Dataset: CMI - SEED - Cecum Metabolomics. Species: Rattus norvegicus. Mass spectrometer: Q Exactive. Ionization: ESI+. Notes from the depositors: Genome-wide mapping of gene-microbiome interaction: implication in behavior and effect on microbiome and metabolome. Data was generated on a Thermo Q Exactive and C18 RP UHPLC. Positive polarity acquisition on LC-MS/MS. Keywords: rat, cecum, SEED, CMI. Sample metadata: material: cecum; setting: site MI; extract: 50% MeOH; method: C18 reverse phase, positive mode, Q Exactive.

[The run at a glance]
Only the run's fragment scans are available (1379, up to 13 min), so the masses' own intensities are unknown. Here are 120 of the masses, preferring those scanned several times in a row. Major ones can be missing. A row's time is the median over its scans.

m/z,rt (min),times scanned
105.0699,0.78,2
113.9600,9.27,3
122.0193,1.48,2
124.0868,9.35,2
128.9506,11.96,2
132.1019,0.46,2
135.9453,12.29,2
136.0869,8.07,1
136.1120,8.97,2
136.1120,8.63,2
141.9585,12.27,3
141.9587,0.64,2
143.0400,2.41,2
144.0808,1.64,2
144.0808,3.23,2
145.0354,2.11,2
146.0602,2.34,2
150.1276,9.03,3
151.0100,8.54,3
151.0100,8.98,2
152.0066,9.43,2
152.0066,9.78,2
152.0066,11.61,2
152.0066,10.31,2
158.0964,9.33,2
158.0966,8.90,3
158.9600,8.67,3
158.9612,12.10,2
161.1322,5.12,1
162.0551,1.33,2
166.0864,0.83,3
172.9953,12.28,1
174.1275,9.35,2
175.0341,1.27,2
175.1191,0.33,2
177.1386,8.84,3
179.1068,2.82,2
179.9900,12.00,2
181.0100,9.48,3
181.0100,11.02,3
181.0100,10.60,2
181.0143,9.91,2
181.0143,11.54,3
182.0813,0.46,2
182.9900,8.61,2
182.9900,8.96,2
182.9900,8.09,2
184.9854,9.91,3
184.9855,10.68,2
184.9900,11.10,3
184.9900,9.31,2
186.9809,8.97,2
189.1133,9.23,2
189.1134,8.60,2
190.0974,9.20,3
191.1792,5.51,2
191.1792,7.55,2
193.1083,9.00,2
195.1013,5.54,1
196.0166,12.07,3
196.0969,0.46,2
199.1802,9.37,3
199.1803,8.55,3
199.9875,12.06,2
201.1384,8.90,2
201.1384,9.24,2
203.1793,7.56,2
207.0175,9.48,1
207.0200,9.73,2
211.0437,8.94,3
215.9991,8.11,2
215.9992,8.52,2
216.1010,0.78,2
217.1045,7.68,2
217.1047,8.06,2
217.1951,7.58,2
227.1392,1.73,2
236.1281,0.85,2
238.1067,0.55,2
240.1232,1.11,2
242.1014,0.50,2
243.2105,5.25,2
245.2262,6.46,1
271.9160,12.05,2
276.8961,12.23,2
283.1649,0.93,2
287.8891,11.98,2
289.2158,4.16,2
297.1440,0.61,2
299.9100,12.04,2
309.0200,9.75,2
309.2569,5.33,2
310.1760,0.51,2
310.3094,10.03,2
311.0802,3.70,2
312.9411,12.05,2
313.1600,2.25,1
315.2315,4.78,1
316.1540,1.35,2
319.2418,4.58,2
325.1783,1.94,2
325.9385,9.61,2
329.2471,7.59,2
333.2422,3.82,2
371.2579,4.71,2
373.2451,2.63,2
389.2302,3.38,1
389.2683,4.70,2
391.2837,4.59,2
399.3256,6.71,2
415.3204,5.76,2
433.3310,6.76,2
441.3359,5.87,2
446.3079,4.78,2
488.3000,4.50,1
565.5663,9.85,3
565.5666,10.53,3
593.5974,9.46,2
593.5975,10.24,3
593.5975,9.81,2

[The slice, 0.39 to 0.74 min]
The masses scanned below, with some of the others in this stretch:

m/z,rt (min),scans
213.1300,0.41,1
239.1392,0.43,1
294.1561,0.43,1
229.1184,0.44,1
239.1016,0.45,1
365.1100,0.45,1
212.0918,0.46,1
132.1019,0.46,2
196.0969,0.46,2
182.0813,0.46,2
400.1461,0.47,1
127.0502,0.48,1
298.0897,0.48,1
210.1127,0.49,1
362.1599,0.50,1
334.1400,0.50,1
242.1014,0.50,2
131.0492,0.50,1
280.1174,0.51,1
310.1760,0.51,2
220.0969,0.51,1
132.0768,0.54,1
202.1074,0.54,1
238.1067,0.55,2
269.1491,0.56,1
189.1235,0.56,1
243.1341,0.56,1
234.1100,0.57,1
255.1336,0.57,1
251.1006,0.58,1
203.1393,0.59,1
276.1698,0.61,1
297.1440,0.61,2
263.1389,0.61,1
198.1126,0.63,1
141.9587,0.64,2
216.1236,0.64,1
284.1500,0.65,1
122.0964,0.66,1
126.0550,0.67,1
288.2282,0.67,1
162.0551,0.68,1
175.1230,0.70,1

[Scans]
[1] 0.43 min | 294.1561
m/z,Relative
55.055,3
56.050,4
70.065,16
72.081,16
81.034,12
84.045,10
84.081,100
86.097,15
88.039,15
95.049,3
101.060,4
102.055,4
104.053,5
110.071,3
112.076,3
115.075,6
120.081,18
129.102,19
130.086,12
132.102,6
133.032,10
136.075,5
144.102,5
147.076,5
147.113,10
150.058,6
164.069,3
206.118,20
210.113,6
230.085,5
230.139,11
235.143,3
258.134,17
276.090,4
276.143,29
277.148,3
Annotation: Best formula C13H19N5O3 as [M+H]+; not identified further.
Annotated peaks: 70.065: C4H8N+; 72.081: C4H10N+; 81.034: C5H5O+; 84.045: C4H6NO+; 84.081: C5H10N+; 86.097: C5H12N+; 88.039: C3H6NO2+; 102.055: C4H8NO2+; 115.075: C6H11O2+; 120.081: C8H10N+; 129.102: C6H13N2O+; 130.086: C6H12NO2+; 132.102: C6H14NO2+; 136.075: C8H10NO+; 144.102: C7H14NO2+; 147.076: C5H11N2O3+; 147.113: C6H15N2O2+; 210.113: C11H16NO3+ loss of C2H4N4; 258.134: C13H16N5O+ loss of 2 H2O

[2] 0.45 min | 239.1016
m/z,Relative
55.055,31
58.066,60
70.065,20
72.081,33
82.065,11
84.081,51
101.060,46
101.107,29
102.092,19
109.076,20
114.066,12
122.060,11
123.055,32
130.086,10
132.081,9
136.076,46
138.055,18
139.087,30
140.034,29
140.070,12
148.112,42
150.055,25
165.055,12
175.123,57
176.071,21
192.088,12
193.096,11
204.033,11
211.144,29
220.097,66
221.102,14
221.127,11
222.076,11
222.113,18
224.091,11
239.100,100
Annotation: Precursor loses NH3 to 222.076, CH2O2 to 193.096. By mass alone: 140.070 C7H10NO2+, 140.034 C6H6NO3+, 139.087 C7H11N2O+, 138.055 C7H8NO2+, 136.076 C8H10NO+, 132.081 C9H10N+, 130.086 C6H12NO2+, 123.055 C6H7N2O+, 122.060 C7H8NO+, 114.066 C4H8N3O+, 109.076 C6H9N2+, 102.092 C5H12NO+, 101.107 C5H13N2+, 101.060 C5H9O2+, 84.081 C5H10N+, 82.065 C5H8N+, 72.081 C4H10N+, 70.065 C4H8N+, 58.066 C3H8N+, 55.055 C4H7+. Possible markers: 136.076 (tyrosine immonium), 84.081 (lysine or pipecolate immonium), 70.065 (proline immonium). No confident formula. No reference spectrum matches.

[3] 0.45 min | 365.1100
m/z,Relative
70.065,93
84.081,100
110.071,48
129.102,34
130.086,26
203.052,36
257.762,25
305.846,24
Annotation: By mass alone: 130.086 C6H12NO2+, 129.102 C6H13N2O+, 110.071 C5H8N3+, 84.081 C5H10N+, 70.065 C4H8N+. Possible markers: 110.071 (histidine immonium), 84.081 (lysine or pipecolate immonium), 70.065 (proline immonium). Candidate ion formulas, none certain: C16H21N4O2S2+, score 0.48. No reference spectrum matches.

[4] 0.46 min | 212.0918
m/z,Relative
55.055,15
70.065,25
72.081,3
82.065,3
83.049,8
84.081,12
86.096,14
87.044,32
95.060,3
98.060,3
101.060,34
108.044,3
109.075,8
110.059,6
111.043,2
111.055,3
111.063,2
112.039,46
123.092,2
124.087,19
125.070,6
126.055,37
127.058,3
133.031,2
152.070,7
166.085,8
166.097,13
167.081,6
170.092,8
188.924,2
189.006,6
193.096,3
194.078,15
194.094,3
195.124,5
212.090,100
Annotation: Ion C10H14NO4+, likely [M+H]+ of C10H13NO4; structure open.
Annotated peaks: 55.055: C4H7+; 70.065: C4H8N+; 72.081: C4H10N+; 82.065: C5H8N+; 83.049: C5H7O+; 84.081: C5H10N+; 87.044: C4H7O2+; 98.060: C5H8NO+; 101.060: C5H9O2+; 108.044: C6H6NO+; 110.059: C6H8NO+; 111.043: C6H7O2+; 112.039: C5H6NO2+; 126.055: C6H8NO2+ loss of C4H6O2; 152.070: C8H10NO2+ loss of C2H4O2; 212.090: precursor

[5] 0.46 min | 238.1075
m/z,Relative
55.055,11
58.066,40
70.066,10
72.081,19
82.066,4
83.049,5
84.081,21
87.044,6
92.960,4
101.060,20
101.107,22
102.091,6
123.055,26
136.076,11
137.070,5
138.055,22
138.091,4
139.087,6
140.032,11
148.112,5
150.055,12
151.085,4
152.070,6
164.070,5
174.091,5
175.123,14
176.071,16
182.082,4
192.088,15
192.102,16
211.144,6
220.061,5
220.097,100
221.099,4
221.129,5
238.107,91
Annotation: Ion C12H16NO4+, likely [M+H]+ of C12H15NO4; structure open.
Candidates for C12H15NO4 [M+H]+, with the chance of each: 0.15 4-(4-carboxybutylamino)benzoic acid, O=C(O)CCCCNc1ccc(C(=O)O)cc1; 0.85 none of these
Annotated peaks: 55.055: C4H7+; 58.066: C3H8N+; 70.066: C4H8N+; 72.081: C4H10N+; 83.049: C5H7O+; 84.081: C5H10N+; 87.044: C4H7O2+; 101.060: C5H9O2+; 102.091: C5H12NO+; 136.076: C8H10NO+; 138.055: C7H8NO2+; 138.091: C8H12NO+; 148.112: C10H14N+ loss of C2H2O4; 150.055: C8H8NO2+ loss of C4H8O2; 152.070: C8H10NO2+ loss of C4H6O2; 164.070: C9H10NO2+ loss of C3H6O2; 174.091: C11H12NO+ loss of CH2O2 + H2O; 176.071: C10H10NO2+ loss of C2H6O2; 192.102: C11H14NO2+ loss of CH2O2; 220.097: C12H14NO3+ loss of H2O; 238.107: precursor

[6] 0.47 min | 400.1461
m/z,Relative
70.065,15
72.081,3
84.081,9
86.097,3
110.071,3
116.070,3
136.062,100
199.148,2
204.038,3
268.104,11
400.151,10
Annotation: Ion C15H22N5O8+, likely [M+H]+ of C15H21N5O8; structure open. Likely class: Purine nucleosides.
Candidates for C15H21N5O8 [M+H]+, with the chance of each: 0.17 Nc1ncnc2c1ncn2C1OC(COC2OC(CO)C(O)C2O)C(O)C1O; 0.12 Nc1ncnc2c1ncn2C1OC(CO)C(O)C1OC1OC(CO)C(O)C1O; 0.12 OCC1OC(Nc2ncnc3c2ncn3C2OC(CO)C(O)C2O)C(O)C1O; 0.05 Nc1ncnc2c1ncn2C1OC(CO)C(OC2OC(CO)C(O)C2O)C1O; 0.03 N=c1c2ncn(C3OC(CO)C(O)C3O)c2ncn1C1OC(CO)C(O)C1O; 0.51 none of these
Annotated peaks: 70.065: C4H8N+; 84.081: C5H10N+; 136.062: C5H6N5+; 268.104: C10H14N5O4+; 400.151: precursor

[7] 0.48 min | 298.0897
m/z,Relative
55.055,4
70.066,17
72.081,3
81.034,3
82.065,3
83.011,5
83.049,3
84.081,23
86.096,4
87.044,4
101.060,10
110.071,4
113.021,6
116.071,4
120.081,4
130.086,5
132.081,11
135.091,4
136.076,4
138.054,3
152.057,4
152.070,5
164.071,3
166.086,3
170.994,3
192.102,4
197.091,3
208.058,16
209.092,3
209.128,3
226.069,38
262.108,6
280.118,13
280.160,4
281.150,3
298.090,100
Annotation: Tentative composition C11H17NNaO7+.
Candidates for C11H17NO7 [M+Na]+, with the chance of each: 0.14 CC(O)=NC1C2OCC(O2)C(O)C1OC(C)C(=O)O; 0.86 none of these
Annotated peaks: 55.055: C4H7+; 70.066: C4H8N+; 72.081: C4H10N+; 81.034: C5H5O+; 82.065: C5H8N+; 83.011: C2H4NaO2+; 83.049: C5H7O+; 84.081: C5H10N+; 86.096: C5H12N+; 87.044: C4H7O2+; 101.060: C5H9O2+; 113.021: C3H6NaO3+; 116.071: C5H10NO2+; 120.081: C8H10N+; 130.086: C6H12NO2+; 132.081: C9H10N+; 136.076: C8H10NO+; 138.054: C7H8NO2+; 152.070: C8H10NO2+; 164.071: C9H10NO2+; 166.086: C9H12NO2+; 208.058: C8H11NNaO4+ loss of C3H6O3; 226.069: C8H13NNaO5+ loss of C3H4O2; 298.090: precursor

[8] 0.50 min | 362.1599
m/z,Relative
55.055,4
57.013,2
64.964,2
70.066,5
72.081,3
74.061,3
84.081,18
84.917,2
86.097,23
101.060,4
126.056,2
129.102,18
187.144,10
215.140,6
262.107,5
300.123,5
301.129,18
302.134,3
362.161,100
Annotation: By mass alone: 129.102 C6H13N2O+, 101.060 C5H9O2+, 86.097 C5H12N+, 84.081 C5H10N+, 74.061 C3H8NO+, 72.081 C4H10N+, 70.066 C4H8N+. Possible markers: 86.097 (leucine or isoleucine immonium), 84.081 (lysine or pipecolate immonium), 70.066 (proline immonium). No confident formula. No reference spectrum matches.

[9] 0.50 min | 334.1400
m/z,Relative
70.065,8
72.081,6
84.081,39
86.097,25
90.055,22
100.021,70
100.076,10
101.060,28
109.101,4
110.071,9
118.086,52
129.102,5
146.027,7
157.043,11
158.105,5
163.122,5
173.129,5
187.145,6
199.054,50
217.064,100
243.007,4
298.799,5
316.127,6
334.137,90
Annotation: By mass alone: 118.086 C5H12NO2+, 110.071 C5H8N3+, 101.060 C5H9O2+, 100.076 C5H10NO+, 90.055 C3H8NO2+, 86.097 C5H12N+, 84.081 C5H10N+, 72.081 C4H10N+, 70.065 C4H8N+. Possible markers: 86.097 (leucine or isoleucine immonium), 84.081 (lysine or pipecolate immonium). No confident formula. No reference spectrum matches.

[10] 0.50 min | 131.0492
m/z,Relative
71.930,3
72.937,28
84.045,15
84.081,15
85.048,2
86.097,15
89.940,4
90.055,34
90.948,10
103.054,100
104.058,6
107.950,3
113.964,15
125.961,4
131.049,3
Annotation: Precursor loses CO to 103.054. By mass alone: 103.054 C8H7+, 84.081 C5H10N+. No confident formula. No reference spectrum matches.

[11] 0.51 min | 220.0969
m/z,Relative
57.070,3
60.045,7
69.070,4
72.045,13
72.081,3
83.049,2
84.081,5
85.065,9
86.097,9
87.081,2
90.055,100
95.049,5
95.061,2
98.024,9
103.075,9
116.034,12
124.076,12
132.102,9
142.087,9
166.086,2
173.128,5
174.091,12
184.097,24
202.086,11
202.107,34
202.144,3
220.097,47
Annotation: Tentative composition C12H14NO3+.
Annotated peaks: 60.045: C2H6NO+; 69.070: C5H9+; 72.045: C3H6NO+; 84.081: C5H10N+; 85.065: C5H9O+; 90.055: C3H8NO2+; 95.049: C6H7O+; 98.024: C4H4NO2+; 116.034: C4H6NO3+; 124.076: C7H10NO+ loss of C5H4O2; 174.091: C11H12NO+ loss of CH2O2; 202.086: C12H12NO2+ loss of H2O; 220.097: precursor

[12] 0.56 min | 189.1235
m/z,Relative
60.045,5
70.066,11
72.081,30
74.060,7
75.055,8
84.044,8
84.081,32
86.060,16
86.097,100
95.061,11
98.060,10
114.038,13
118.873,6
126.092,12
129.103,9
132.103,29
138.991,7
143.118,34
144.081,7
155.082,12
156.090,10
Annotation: [M+H]+ of C8H16N2O3. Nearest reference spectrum Gly-Ile, CCC(C)C(NC(=O)CN)C(=O)O; the fit is partial, so an isomer is as likely. Belongs to Carboxylic acids and derivatives.
Annotated peaks: 60.045: C2H6NO+; 70.066: C4H8N+; 72.081: C4H10N+; 74.060: C3H8NO+; 75.055: C2H7N2O+; 84.044: C4H6NO+; 84.081: C5H10N+; 86.060: C4H8NO+; 86.097: C5H12N+; 126.092: C7H12NO+ loss of CH5NO2; 129.103: C6H13N2O+ loss of C2H4O2; 132.103: C6H14NO2+ loss of C2H3NO; 143.118: C7H15N2O+ loss of CH2O2

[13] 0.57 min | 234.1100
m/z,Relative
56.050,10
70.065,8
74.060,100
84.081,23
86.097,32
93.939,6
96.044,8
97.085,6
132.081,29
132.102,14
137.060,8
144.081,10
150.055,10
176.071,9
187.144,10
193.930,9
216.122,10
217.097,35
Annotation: Composition C11H17NNaO3+; not identified further. Another ion of the same compound would help confirm this.
Annotated peaks: 56.050: C3H6N+; 70.065: C4H8N+; 74.060: C3H8NO+; 84.081: C5H10N+; 86.097: C5H12N+; 96.044: C5H6NO+; 132.081: C9H10N+; 132.102: C6H14NO2+; 137.060: C8H9O2+ loss of C3H8NNaO; 144.081: C10H10N+; 150.055: C8H8NO2+

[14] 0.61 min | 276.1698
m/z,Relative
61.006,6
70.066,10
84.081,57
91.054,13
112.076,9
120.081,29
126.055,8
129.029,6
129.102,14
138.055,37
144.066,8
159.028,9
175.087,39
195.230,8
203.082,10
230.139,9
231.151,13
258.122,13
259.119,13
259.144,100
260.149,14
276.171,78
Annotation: Composition C15H22N3O2+; not identified further. Likely class: Carboxylic acids and derivatives.
Candidates for C15H21N3O2 [M+H]+, with the chance of each: 0.41 3-(4-aminobutyl)-6-benzylpiperazine-2,5-dione, NCCCCC1NC(=O)C(Cc2ccccc2)NC1=O; 0.59 none of these
Annotated peaks: 70.066: C4H8N+; 84.081: C5H10N+; 91.054: C7H7+; 112.076: C6H10NO+; 120.081: C8H10N+; 126.055: C6H8NO2+; 129.102: C6H13N2O+; 138.055: C7H8NO2+; 175.087: C10H11N2O+; 203.082: C11H11N2O2+ loss of C4H11N; 259.144: C15H19N2O2+ loss of NH3; 276.171: precursor

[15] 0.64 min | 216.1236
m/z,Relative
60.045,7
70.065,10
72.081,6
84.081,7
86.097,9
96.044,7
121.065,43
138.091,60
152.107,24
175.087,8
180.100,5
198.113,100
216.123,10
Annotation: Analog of swainsonine (OC1CN2CCCC(O)C2C1O); mass difference +42.0106, +C2H2O. Formula C10H17NO4, [M+H]+. The link is tentative.
Annotated peaks: 60.045: C2H6NO+; 70.065: C4H8N+; 84.081: C5H10N+; 121.065: C8H9O+; 138.091: C8H12NO+ loss of C2H6O3; 152.107: C9H14NO+ loss of CH2O2 + H2O; 198.113: C10H16NO3+ loss of H2O; 216.123: precursor

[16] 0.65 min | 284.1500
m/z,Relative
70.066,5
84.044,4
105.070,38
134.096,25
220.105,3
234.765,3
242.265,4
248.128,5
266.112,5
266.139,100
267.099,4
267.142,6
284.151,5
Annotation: Ion C14H22NO5+, likely [M+H]+ of C14H21NO5; structure open.
Candidates for C14H21NO5 [M+H]+, with the chance of each: 0.14 3,4,5,6-tetrahydroxy-2-(2-phenylethylamino)hexanal, O=CC(NCCc1ccccc1)C(O)C(O)C(O)CO; 0.05 OCC1OC(O)(CNCCc2ccccc2)C(O)C1O (in silico); 0.05 OC1COC(O)(CNCCc2ccccc2)C(O)C1O (in silico); 0.03 OCC1(O)OC(CNCCc2ccccc2)C(O)C1O; 0.73 none of these
Annotated peaks: 70.066: C4H8N+; 105.070: C8H9+; 134.096: C9H12N+; 248.128: C14H18NO3+ loss of 2 H2O; 266.139: C14H20NO4+ loss of H2O; 284.151: precursor

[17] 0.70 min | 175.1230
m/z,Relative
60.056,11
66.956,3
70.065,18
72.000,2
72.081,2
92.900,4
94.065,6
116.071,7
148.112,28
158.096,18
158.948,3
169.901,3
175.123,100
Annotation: Composition C11H15N2+; not identified further.
Annotated peaks: 70.065: C4H8N+; 72.081: C4H10N+; 94.065: C6H8N+ loss of C5H7N; 148.112: C10H14N+ loss of HCN; 158.096: C11H12N+ loss of NH3; 175.123: precursor

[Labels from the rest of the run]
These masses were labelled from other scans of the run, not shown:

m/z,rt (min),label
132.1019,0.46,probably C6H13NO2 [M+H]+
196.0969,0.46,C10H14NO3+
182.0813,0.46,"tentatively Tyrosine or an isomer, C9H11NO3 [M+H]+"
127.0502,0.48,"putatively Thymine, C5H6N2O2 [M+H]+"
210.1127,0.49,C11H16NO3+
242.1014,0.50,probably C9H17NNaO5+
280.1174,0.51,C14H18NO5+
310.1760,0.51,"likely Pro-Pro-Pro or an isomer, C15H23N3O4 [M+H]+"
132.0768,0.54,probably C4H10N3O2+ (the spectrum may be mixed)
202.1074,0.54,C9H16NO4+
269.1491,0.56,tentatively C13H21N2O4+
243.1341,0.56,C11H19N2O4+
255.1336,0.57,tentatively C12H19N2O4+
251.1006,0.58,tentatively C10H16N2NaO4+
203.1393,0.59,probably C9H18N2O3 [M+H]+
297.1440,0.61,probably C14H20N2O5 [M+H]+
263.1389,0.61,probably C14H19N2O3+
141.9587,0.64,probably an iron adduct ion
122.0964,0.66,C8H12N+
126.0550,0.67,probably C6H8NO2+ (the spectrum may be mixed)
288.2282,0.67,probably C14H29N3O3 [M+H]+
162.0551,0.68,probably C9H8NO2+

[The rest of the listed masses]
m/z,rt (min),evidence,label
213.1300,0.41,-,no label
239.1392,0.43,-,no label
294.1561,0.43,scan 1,probably C13H19N5O3 [M+H]+
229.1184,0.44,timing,probably [M+NH4]+ of the molecule that gives 212.0918 (C10H13NO4)
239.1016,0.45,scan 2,no label
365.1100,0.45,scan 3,no label
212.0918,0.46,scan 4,probably C10H13NO4 [M+H]+
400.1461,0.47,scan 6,probably C15H21N5O8 [M+H]+
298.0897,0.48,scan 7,tentatively C11H17NNaO7+
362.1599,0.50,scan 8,no label
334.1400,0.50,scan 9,no label
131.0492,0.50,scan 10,no label
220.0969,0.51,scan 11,tentatively C12H14NO3+
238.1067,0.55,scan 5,probably C12H15NO4 [M+H]+
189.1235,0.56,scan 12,"tentatively Gly-Ile or an isomer, C8H16N2O3 [M+H]+"
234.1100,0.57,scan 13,probably C11H17NNaO3+
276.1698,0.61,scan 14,C15H22N3O2+
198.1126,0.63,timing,probably [M+H-H2O]+ of the molecule that gives 216.1236 (C10H17NO4)
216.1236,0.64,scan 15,probably C10H17NO4 [M+H]+
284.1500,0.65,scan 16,probably C14H21NO5 [M+H]+
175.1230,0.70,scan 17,C11H15N2+

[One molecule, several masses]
- At 0.46 min, 2 masses probably come from one molecule, C10H13NO4: 212.0918 [M+H]+ and 229.1184 [M+NH4]+.
- At 0.64 min, 2 masses probably come from one molecule, C10H17NO4: 216.1236 [M+H]+ and 198.1126 [M+H-H2O]+.